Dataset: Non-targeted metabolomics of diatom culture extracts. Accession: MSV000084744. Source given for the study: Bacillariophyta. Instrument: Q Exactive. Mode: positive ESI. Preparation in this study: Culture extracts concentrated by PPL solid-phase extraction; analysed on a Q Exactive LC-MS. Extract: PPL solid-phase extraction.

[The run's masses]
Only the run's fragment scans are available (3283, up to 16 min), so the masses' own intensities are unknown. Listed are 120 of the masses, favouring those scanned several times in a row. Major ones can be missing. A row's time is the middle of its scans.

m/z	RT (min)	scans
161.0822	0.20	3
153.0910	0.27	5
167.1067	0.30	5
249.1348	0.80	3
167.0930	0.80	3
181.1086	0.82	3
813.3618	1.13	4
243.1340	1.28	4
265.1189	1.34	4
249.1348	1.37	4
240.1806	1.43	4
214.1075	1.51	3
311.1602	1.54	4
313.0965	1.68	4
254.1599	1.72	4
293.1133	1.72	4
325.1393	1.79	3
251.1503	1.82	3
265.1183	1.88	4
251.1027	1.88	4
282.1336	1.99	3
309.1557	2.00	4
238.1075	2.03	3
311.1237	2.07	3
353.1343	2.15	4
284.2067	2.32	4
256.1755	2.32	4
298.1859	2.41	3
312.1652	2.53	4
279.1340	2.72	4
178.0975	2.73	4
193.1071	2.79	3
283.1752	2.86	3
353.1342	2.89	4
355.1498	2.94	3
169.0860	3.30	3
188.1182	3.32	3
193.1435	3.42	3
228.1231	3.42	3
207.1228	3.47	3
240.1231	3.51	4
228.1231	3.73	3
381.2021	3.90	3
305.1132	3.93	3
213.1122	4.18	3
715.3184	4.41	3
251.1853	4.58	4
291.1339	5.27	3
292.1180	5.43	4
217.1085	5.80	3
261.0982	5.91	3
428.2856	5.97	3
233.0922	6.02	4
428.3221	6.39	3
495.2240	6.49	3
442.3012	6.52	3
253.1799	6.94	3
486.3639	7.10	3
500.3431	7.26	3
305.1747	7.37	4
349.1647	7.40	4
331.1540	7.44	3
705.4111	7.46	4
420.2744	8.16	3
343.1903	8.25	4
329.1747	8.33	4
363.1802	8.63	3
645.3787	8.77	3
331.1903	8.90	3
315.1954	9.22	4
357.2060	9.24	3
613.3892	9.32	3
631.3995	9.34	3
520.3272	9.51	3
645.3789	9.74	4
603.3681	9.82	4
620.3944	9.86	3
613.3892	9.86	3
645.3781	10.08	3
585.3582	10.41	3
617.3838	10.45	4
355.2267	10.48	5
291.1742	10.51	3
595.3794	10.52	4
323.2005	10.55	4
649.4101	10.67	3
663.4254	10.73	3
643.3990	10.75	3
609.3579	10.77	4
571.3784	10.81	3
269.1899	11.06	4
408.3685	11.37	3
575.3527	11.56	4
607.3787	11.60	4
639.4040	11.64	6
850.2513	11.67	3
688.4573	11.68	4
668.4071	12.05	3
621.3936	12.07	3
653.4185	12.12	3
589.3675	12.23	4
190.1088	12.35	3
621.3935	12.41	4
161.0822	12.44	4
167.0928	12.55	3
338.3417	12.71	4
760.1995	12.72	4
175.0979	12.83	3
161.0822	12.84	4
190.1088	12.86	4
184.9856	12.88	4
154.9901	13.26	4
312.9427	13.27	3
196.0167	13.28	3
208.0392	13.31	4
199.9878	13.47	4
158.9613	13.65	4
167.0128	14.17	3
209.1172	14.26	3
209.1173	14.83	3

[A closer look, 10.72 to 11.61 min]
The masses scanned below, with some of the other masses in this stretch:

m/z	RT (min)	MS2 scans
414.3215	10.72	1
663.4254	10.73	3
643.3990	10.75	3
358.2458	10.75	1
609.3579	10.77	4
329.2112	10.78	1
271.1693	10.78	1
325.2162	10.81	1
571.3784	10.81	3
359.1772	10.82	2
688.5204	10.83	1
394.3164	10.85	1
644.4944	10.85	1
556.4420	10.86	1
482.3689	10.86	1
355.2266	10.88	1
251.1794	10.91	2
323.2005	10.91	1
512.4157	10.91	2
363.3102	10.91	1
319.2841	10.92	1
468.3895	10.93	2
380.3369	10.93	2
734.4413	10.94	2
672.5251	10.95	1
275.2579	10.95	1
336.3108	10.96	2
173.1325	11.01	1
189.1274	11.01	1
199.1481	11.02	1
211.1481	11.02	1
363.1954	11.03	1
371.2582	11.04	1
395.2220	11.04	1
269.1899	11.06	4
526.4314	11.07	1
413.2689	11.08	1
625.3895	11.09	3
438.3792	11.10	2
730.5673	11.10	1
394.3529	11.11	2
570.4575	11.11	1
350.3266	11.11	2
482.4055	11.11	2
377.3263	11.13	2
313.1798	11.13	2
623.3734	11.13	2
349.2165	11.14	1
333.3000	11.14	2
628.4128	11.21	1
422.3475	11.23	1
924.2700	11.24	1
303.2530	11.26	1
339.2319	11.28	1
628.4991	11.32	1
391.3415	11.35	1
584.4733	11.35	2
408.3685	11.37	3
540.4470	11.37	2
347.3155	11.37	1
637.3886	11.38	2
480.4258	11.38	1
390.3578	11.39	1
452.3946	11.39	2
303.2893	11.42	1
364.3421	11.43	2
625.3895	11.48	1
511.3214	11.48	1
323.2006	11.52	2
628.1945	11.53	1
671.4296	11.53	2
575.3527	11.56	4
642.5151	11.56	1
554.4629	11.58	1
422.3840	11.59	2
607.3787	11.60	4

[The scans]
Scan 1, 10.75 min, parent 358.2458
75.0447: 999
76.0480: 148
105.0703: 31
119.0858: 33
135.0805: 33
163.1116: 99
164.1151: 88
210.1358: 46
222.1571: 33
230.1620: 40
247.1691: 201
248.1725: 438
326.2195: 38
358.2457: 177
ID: The ion is C23H33O3+. What was isolated is the M+1 isotope of that ion.

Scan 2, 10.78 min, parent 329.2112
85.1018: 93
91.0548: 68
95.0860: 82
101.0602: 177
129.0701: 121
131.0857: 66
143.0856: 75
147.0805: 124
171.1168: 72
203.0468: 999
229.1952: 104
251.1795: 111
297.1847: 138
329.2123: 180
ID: The ion is C21H29O3+.

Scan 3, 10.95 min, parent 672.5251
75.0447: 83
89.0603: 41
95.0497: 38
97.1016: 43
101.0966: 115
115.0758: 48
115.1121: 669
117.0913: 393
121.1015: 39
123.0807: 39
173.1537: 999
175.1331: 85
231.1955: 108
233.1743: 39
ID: Ion C34H74NO11+, likely [M+NH4]+ of C34H70O11; structure open. Likely class: Organooxygen compounds.
Ranked candidates for C34H70O11 [M+NH4]+:
CCCCOC(C)COC(C)COC(C)COC(C)COC(C)COC(C)COC(C)COC(C)COC(C)COC(C)CO, p=0.15
CCCCOCC(C)OCC(C)OCC(C)OCC(C)OCC(C)OCC(C)OCC(C)OCC(C)OCC(C)OCC(C)O (in silico), p=0.12
other, p=0.73
Annotated peaks:
231.1955 C13H27O3+
175.1331 C9H19O3+
173.1537 C10H21O2+
117.0913 C6H13O2+
115.1121 C7H15O+
115.0758 C6H11O2+
101.0966 C6H13O+
97.1016 C7H13+
89.0603 C4H9O2+
75.0447 C3H7O2+

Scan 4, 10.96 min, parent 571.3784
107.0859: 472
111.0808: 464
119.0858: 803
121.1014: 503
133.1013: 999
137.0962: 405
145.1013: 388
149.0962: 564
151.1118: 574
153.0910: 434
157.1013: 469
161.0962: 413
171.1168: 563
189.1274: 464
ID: The ion is C38H51O4+.
Annotated peaks:
189.1274 C13H17O+
171.1168 C13H15+
161.0962 C11H13O+
157.1013 C12H13+
153.0910 C9H13O2+
151.1118 C10H15O+
137.0962 C9H13O+
119.0858 C9H11+
111.0808 C7H11O+
107.0859 C8H11+

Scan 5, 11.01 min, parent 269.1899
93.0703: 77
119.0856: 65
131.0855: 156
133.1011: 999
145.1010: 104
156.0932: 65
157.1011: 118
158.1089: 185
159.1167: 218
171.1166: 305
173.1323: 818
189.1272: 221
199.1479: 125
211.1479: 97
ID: The ion is C19H25O+.
Annotated peaks:
211.1479 C16H19+ loss of C3H6O
199.1479 C15H19+ loss of C4H6O
189.1272 C13H17O+ loss of C6H8
173.1323 C13H17+ loss of C6H8O
171.1166 C13H15+ loss of C6H10O
159.1167 C12H15+
158.1089 C12H14+•
157.1011 C12H13+
131.0855 C10H11+
119.0856 C9H11+
93.0703 C7H9+

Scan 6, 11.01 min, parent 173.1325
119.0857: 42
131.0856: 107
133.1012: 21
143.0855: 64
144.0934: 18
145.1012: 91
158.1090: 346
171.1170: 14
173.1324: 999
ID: The ion is C13H17+. Possibly formed in the source.
Annotated peaks:
173.1324 C13H17+ precursor
158.1090 C12H14+•
143.0855 C11H11+ loss of C2H6
131.0856 C10H11+ loss of C3H6
119.0857 C9H11+ loss of C4H6

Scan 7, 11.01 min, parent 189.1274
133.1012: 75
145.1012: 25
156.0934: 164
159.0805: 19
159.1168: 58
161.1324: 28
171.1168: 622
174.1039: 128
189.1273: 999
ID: The ion is C13H17O+.
Annotated peaks:
189.1273 C13H17O+ precursor
174.1039 C12H14O+•
171.1168 C13H15+ loss of H2O
161.1324 C12H17+ loss of CO
159.1168 C12H15+ loss of CH2O
156.0934 C12H12+•

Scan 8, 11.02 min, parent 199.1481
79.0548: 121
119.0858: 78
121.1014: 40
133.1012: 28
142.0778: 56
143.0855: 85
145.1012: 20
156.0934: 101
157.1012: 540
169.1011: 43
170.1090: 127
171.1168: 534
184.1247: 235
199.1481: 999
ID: The ion is C15H19+.
Annotated peaks:
199.1481 C15H19+ precursor
184.1247 C14H16+•
171.1168 C13H15+ loss of C2H4
170.1090 C13H14+•
169.1011 C13H13+ loss of C2H6
157.1012 C12H13+ loss of C3H6
156.0934 C12H12+•
143.0855 C11H11+ loss of C4H8
142.0778 C11H10+•
119.0858 C9H11+ loss of C6H8
79.0548 C6H7+

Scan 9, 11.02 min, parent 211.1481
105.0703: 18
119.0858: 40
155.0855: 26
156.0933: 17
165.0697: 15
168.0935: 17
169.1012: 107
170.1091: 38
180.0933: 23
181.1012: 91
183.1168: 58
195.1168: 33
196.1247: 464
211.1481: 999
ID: The ion is C16H19+.
Annotated peaks:
211.1481 C16H19+ precursor
196.1247 C15H16+•
195.1168 C15H15+ loss of CH4
183.1168 C14H15+ loss of C2H4
181.1012 C14H13+ loss of C2H6
169.1012 C13H13+ loss of C3H6
155.0855 C12H11+ loss of C4H8
119.0858 C9H11+ loss of C7H8

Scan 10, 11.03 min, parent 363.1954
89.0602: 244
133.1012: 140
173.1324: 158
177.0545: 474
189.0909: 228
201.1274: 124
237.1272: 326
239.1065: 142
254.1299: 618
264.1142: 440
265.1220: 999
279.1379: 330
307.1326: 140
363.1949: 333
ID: The ion is C24H27O3+.
Annotated peaks:
363.1949 C24H27O3+ precursor
307.1326 C20H19O3+ loss of C4H8
279.1379 C19H19O2+ loss of C5H8O
265.1220 C18H17O2+ loss of C6H10O
264.1142 C18H16O2+•
254.1299 C17H18O2+•
239.1065 C16H15O2+
237.1272 C17H17O+
201.1274 C14H17O+
189.0909 C12H13O2+
177.0545 C10H9O3+
173.1324 C13H17+

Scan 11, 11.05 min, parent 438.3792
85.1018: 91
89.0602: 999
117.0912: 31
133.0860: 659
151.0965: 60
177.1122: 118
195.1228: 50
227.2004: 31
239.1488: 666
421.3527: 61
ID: Ion C23H52NO6+, likely [M+NH4]+ of C23H48O6; structure open.
Ranked candidates for C23H48O6 [M+NH4]+:
2-[2-[2-[2-(2-tridecoxyethoxy)ethoxy]ethoxy]ethoxy]ethanol, CCCCCCCCCCCCCOCCOCCOCCOCCOCCO, p=0.22
CCCCCCCCCCCC(C)OCCOCCOCCOCCOCCO (in silico), p=0.05
other, p=0.73
Annotated peaks:
421.3527 C23H49O6+ loss of NH3
239.1488 C10H23O6+
195.1228 C8H19O5+
151.0965 C6H15O4+
85.1018 C6H13+

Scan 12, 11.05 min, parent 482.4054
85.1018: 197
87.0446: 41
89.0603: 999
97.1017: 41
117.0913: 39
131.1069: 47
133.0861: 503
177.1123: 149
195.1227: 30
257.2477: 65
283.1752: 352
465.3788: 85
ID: Ion C25H56NO7+, likely [M+NH4]+ of C25H52O7; structure open.
Annotated peaks:
465.3788 C25H53O7+ loss of NH3
283.1752 C12H27O7+
257.2477 C16H33O2+
131.1069 C7H15O2+
97.1017 C7H13+
87.0446 C4H7O2+
85.1018 C6H13+

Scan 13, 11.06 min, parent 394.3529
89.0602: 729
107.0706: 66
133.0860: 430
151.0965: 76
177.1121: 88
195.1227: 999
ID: Ion C21H48NO5+, likely [M+NH4]+ of C21H44O5; structure open.
Ranked candidates for C21H44O5 [M+NH4]+:
2-[2-[2-(2-tridecoxyethoxy)ethoxy]ethoxy]ethanol, CCCCCCCCCCCCCOCCOCCOCCOCCO, p=0.13
2-[2-[2-(2-tridecan-7-yloxyethoxy)ethoxy]ethoxy]ethanol, CCCCCCC(CCCCCC)OCCOCCOCCOCCO, p=0.06
CCCCCCCCCCCC(C)OCCOCCOCCOCCO (in silico), p=0.04
other, p=0.77
Annotated peaks:
195.1227 C8H19O5+
151.0965 C6H15O4+
107.0706 C4H11O3+

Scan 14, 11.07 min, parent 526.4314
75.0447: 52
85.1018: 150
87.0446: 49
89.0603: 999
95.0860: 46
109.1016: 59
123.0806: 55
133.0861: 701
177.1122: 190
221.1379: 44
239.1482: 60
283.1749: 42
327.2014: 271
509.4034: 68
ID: Ion C27H60NO8+, likely [M+NH4]+ of C27H56O8; structure open.
Ranked candidates for C27H56O8 [M+NH4]+:
CCCCCCCCCCCCCOCCOCCOCCOCCOCCOCCOCCO, p=0.19
CCCCCCCCCCCC(C)OCCOCCOCCOCCOCCOCCOCCO (in silico), p=0.10
other, p=0.71
Annotated peaks:
327.2014 C14H31O8+
283.1749 C12H27O7+
239.1482 C10H23O6+
109.1016 C8H13+
95.0860 C7H11+
87.0446 C4H7O2+
85.1018 C6H13+
75.0447 C3H7O2+

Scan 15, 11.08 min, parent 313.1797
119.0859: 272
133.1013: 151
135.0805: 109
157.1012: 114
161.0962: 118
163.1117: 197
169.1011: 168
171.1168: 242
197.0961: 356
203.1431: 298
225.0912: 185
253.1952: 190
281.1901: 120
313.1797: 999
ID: The ion is C20H25O3+.
Annotated peaks:
313.1797 C20H25O3+ precursor
225.0912 C15H13O2+ loss of C5H12O
203.1431 C14H19O+
197.0961 C14H13O+
171.1168 C13H15+
169.1011 C13H13+
163.1117 C11H15O+
161.0962 C11H13O+
157.1012 C12H13+
119.0859 C9H11+

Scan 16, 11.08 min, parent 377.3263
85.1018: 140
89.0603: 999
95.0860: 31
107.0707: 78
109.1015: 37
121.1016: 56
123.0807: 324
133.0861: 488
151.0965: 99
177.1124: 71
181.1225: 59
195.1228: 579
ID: Comes out with scan 13, and together they fit one molecule, C21H44O5, as [M+NH4]+ there and [M+H]+ here. Tentatively 2-[2-[2-(2-tridecoxyethoxy)ethoxy]ethoxy]ethanol, CCCCCCCCCCCCCOCCOCCOCCOCCO or a related isomer (C21H44O5, [M+H]+).
Annotated peaks:
195.1228 C8H19O5+
181.1225 C11H17O2+
151.0965 C6H15O4+
107.0707 C4H11O3+
85.1018 C6H13+

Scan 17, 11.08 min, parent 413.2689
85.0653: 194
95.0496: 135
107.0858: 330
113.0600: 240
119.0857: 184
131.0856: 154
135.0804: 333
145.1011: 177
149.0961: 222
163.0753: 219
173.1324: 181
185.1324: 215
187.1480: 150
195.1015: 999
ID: The ion is C26H37O4+.
Annotated peaks:
195.1015 C11H15O3+
187.1480 C14H19+
185.1324 C14H17+
173.1324 C13H17+
163.0753 C10H11O2+
131.0856 C10H11+
119.0857 C9H11+
113.0600 C6H9O2+
107.0858 C8H11+
95.0496 C6H7O+
85.0653 C5H9O+

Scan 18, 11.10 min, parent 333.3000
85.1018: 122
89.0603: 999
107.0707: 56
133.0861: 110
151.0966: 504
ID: The ion is C19H41O4+. Likely class: Organooxygen compounds.
Annotated peaks:
151.0966 C6H15O4+
107.0707 C4H11O3+
85.1018 C6H13+

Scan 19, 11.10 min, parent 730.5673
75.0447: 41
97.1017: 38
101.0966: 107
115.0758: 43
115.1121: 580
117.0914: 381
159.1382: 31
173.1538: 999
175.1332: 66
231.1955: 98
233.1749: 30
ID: Ion C37H80NO12+, likely [M+NH4]+ of C37H76O12; structure open.
Ranked candidates for C37H76O12 [M+NH4]+:
CCCCOCC(C)OCC(C)OCC(C)OCC(C)OCC(C)OCC(C)OCC(C)OCC(C)OCC(C)OCC(C)OCC(C)O, p=0.38
CCCCOC(C)COC(C)COC(C)COC(C)COC(C)COC(C)COC(C)COC(C)COC(C)COC(C)COC(C)CO, p=0.13
CCCCOCCCOCCCOCCCOCCCOCCCOCCCOCCCOCCCOCCCOCCCOCCCO, p=0.03
other, p=0.46
Annotated peaks:
231.1955 C13H27O3+
175.1332 C9H19O3+
173.1538 C10H21O2+
117.0914 C6H13O2+
115.1121 C7H15O+
115.0758 C6H11O2+
101.0966 C6H13O+
75.0447 C3H7O2+

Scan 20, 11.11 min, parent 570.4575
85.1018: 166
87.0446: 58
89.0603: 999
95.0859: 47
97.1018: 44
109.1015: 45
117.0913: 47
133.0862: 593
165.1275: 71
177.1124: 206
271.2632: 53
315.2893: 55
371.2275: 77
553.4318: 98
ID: Ion C29H64NO9+, likely [M+NH4]+ of C29H60O9; structure open.
Annotated peaks:
553.4318 C29H61O9+ loss of NH3
371.2275 C16H35O9+
271.2632 C17H35O2+
177.1124 C8H17O4+
165.1275 C11H17O+
117.0913 C6H13O2+
109.1015 C8H13+
97.1018 C7H13+
95.0859 C7H11+
89.0603 C4H9O2+
87.0446 C4H7O2+
85.1018 C6H13+

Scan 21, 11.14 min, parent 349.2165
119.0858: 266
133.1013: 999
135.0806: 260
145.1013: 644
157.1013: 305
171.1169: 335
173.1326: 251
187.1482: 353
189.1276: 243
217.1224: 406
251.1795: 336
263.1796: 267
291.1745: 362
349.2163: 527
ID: Best ion formula, uncertain: C24H29O2+.
Annotated peaks:
349.2163 C24H29O2+ precursor
291.1745 C21H23O+ loss of C3H6O
263.1796 C20H23+ loss of C4H6O2
251.1795 C19H23+ loss of C5H6O2
217.1224 C14H17O2+
189.1276 C13H17O+
187.1482 C14H19+
173.1326 C13H17+
171.1169 C13H15+
157.1013 C12H13+
119.0858 C9H11+

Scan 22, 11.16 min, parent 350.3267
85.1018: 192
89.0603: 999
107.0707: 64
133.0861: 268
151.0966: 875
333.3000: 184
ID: Tentatively 2-[2-(2-tridecoxyethoxy)ethoxy]ethanol, CCCCCCCCCCCCCOCCOCCOCCO or a related isomer (C19H40O4, [M+NH4]+). Likely class: Organooxygen compounds.
Annotated peaks:
333.3000 C19H41O4+ loss of NH3
151.0966 C6H15O4+
107.0707 C4H11O3+
85.1018 C6H13+

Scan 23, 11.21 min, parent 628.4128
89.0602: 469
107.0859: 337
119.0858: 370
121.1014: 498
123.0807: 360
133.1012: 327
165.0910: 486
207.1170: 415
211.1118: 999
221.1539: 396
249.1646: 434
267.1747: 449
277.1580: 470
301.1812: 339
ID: Low-mass fragments fit 119.0858 C9H11+, 107.0859 C8H11+, 89.0602 C4H9O2+. Often a marker: 89.0602 (polyethylene glycol unit); isomers are possible.

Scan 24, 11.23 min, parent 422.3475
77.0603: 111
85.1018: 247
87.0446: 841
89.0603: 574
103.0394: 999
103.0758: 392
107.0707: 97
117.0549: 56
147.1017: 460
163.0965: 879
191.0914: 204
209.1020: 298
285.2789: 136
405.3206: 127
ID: Ion C22H48NO6+, likely [M+NH4]+ of C22H44O6; structure open.
Ranked candidates for C22H44O6 [M+NH4]+:
2-[2-[2-(2-tetradecoxyethoxy)ethoxy]ethoxy]acetic acid, CCCCCCCCCCCCCCOCCOCCOCCOCC(=O)O, p=0.18
other, p=0.82
Annotated peaks:
405.3206 C22H45O6+ loss of NH3
285.2789 C18H37O2+
209.1020 C8H17O6+
191.0914 C8H15O5+
163.0965 C7H15O4+
147.1017 C7H15O3+
117.0549 C5H9O3+
107.0707 C4H11O3+
103.0758 C5H11O2+
103.0394 C4H7O3+
87.0446 C4H7O2+
85.1018 C6H13+
77.0603 C3H9O2+

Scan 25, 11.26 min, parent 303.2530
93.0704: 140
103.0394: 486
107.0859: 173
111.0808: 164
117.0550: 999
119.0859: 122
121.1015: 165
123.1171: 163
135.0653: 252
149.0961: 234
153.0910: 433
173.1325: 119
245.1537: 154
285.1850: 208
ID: Best ion formula, uncertain: C17H35O4+.
Annotated peaks:
153.0910 C9H13O2+
123.1171 C9H15+
119.0859 C9H11+
117.0550 C5H9O3+
111.0808 C7H11O+
107.0859 C8H11+
103.0394 C4H7O3+
93.0704 C7H9+

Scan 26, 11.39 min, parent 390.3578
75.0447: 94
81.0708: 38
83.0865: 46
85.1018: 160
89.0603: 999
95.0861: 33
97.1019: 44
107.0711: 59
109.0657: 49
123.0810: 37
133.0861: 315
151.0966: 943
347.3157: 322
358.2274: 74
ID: Best ion formula, uncertain: C22H48NO4+.
Annotated peaks:
347.3157 C20H43O4+ loss of C2H5N
151.0966 C6H15O4+
109.0657 C7H9O+
107.0711 C4H11O3+
97.1019 C7H13+
85.1018 C6H13+
83.0865 C6H11+
75.0447 C3H7O2+

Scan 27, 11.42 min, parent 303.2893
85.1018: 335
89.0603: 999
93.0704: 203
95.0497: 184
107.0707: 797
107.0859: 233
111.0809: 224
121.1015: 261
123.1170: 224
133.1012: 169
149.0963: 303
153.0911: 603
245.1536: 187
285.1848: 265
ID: Best ion formula, uncertain: C18H39O3+. The call may need more than this one scan.

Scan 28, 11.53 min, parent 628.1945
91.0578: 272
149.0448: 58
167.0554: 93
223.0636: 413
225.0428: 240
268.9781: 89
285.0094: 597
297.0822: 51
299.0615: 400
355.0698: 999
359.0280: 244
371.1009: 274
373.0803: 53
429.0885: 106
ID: Reads as siloxane background ion.

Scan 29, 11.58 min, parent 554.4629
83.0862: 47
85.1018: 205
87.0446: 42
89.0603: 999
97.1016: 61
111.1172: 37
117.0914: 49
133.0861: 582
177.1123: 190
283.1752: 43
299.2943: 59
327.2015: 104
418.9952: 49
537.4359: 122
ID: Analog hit: Polidocanol | CCCCCCCCCCCCOCCOCCOCCOCCOCCOCCOCCOCCOCCO | [M+NH4]+ | delta -46.0055 | -CH2O2. 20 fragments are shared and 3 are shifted. Formula C29H60O8, [M+NH4]+. The link is tentative.
Annotated peaks:
537.4359 C29H61O8+ loss of NH3
327.2015 C14H31O8+
283.1752 C12H27O7+
117.0914 C6H13O2+
111.1172 C8H15+
97.1016 C7H13+
87.0446 C4H7O2+
85.1018 C6H13+
83.0862 C6H11+

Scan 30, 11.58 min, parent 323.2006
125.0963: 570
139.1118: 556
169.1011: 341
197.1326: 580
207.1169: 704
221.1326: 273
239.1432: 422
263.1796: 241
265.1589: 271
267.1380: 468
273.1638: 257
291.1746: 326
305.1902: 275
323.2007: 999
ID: The ion is C22H27O2+.
Annotated peaks:
323.2007 C22H27O2+ precursor
305.1902 C22H25O+ loss of H2O
291.1746 C21H23O+ loss of CH4O
273.1638 C21H21+
267.1380 C18H19O2+ loss of C4H8
265.1589 C19H21O+ loss of C3H6O
263.1796 C20H23+ loss of C2H4O2
239.1432 C17H19O+ loss of C5H8O
221.1326 C17H17+
207.1169 C16H15+
197.1326 C15H17+
169.1011 C13H13+
139.1118 C9H15O+
125.0963 C8H13O+

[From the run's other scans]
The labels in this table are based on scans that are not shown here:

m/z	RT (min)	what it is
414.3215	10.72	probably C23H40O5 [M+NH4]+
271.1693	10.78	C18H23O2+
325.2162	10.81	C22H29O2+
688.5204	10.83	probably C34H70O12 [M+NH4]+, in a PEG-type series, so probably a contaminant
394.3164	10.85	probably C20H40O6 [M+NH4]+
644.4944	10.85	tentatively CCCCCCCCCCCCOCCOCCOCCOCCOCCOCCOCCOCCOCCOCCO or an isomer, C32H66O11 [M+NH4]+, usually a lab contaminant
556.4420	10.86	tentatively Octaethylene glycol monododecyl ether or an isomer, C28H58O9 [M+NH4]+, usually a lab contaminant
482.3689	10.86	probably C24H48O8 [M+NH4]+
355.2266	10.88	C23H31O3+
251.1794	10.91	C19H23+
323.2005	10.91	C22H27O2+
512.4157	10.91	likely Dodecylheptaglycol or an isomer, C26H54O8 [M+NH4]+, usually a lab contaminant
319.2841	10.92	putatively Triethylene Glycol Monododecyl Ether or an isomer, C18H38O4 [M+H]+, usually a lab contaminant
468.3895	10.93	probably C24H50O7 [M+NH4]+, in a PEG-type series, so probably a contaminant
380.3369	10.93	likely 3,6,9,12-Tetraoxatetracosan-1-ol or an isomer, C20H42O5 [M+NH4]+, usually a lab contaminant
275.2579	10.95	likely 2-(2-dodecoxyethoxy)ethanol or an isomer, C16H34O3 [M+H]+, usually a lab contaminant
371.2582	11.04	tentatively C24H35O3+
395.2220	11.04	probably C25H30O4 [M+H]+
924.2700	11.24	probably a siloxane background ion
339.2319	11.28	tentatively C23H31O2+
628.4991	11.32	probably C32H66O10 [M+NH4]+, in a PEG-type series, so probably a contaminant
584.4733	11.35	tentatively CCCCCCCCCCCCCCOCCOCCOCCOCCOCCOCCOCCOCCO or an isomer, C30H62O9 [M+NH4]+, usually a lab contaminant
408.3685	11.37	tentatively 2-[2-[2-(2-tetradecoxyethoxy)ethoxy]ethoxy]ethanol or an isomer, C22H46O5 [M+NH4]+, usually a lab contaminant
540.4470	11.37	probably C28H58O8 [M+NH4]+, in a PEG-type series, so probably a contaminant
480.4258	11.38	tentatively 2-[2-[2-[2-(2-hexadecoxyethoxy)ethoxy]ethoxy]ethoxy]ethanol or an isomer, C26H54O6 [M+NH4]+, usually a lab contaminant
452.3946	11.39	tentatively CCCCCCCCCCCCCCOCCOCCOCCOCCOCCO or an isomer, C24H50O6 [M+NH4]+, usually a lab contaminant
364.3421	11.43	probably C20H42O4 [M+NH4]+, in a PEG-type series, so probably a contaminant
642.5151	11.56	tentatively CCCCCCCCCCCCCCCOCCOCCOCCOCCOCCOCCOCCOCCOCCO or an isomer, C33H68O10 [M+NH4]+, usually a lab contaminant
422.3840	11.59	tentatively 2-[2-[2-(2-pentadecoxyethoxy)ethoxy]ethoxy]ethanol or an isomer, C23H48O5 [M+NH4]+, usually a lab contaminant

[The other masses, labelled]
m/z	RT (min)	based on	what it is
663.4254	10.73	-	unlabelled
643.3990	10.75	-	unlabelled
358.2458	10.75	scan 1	perhaps an isotope peak of C23H33O3+
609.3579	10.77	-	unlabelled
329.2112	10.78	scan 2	probably C21H29O3+
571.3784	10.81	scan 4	C38H51O4+
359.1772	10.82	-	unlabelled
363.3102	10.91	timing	probably [M+H]+ of the molecule that gives 380.3369 (likely 3,6,9,12-Tetraoxatetracosan-1-ol or an isomer), usually a lab contaminant
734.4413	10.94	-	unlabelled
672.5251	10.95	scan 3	probably C34H70O11 [M+NH4]+, in a PEG-type series, so probably a contaminant
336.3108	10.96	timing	probably [M+NH4]+ of the molecule that gives 319.2841 (putatively Triethylene Glycol Monododecyl Ether or an isomer), usually a lab contaminant
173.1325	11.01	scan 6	C13H17+
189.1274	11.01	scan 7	C13H17O+
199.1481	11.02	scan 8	C15H19+
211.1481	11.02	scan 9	C16H19+
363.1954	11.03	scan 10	C24H27O3+
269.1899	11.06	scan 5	C19H25O+
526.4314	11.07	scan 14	probably C27H56O8 [M+NH4]+, in a PEG-type series, so probably a contaminant
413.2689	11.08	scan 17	C26H37O4+
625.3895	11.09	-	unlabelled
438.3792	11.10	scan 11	probably C23H48O6 [M+NH4]+, in a PEG-type series, so probably a contaminant
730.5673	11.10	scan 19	probably C37H76O12 [M+NH4]+
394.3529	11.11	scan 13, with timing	probably [M+NH4]+ of the molecule that gives 377.3263 (C21H44O5), usually a lab contaminant
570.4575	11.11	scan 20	probably C29H60O9 [M+NH4]+, in a PEG-type series, so probably a contaminant
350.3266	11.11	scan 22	tentatively 2-[2-(2-tridecoxyethoxy)ethoxy]ethanol or an isomer, C19H40O4 [M+NH4]+, usually a lab contaminant
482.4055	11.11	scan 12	probably C25H52O7 [M+NH4]+, in a PEG-type series, so probably a contaminant
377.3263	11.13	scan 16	tentatively 2-[2-[2-(2-tridecoxyethoxy)ethoxy]ethoxy]ethanol or an isomer, C21H44O5 [M+H]+, usually a lab contaminant
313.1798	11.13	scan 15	C20H25O3+
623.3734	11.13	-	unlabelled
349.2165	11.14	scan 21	tentatively C24H29O2+
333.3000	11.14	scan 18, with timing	probably [M+H]+ of the molecule that gives 350.3266 (tentatively 2-[2-(2-tridecoxyethoxy)ethoxy]ethanol or an isomer), usually a lab contaminant
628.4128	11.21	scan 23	unlabelled
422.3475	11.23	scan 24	probably C22H44O6 [M+NH4]+
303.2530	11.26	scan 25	tentatively C17H35O4+
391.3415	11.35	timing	probably [M+H]+ of the molecule that gives 408.3685 (C22H46O5), usually a lab contaminant
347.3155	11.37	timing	probably [M+H]+ of the molecule that gives 364.3421 (C20H42O4), in a PEG-type series, so probably a contaminant
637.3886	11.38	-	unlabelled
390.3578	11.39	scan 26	tentatively C22H48NO4+
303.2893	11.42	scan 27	tentatively C18H39O3+
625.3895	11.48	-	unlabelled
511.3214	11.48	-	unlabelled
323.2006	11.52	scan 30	C22H27O2+
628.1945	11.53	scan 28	probably a siloxane background ion
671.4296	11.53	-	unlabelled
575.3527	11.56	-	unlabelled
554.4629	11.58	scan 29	probably C29H60O8 [M+NH4]+, in a PEG-type series, so probably a contaminant
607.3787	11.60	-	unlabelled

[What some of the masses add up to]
- At 10.92 min, 2 masses probably come from one molecule, putatively Triethylene Glycol Monododecyl Ether or an isomer (C18H38O4), usually a lab contaminant: 319.2841 [M+H]+ and 336.3108 [M+NH4]+.
- At 10.93 min, 2 masses probably come from one molecule, likely 3,6,9,12-Tetraoxatetracosan-1-ol or an isomer (C20H42O5), usually a lab contaminant: 380.3369 [M+NH4]+ and 363.3102 [M+H]+.
- At 11.11 min, 2 masses probably come from one molecule, tentatively 2-[2-(2-tridecoxyethoxy)ethoxy]ethanol or an isomer (C19H40O4), usually a lab contaminant: 350.3266 [M+NH4]+ and 333.3000 [M+H]+.
- At 11.13 min, 2 masses probably come from one molecule, tentatively 2-[2-[2-(2-tridecoxyethoxy)ethoxy]ethoxy]ethanol or an isomer (C21H44O5), usually a lab contaminant: 377.3263 [M+H]+ and 394.3529 [M+NH4]+.
- At 11.37 min, 2 masses probably come from one molecule, tentatively 2-[2-[2-(2-tetradecoxyethoxy)ethoxy]ethoxy]ethanol or an isomer (C22H46O5), usually a lab contaminant: 408.3685 [M+NH4]+ and 391.3415 [M+H]+.
- At 11.43 min, 2 masses probably come from one molecule, C20H42O4, in a PEG-type series, so probably a contaminant: 364.3421 [M+NH4]+ and 347.3155 [M+H]+.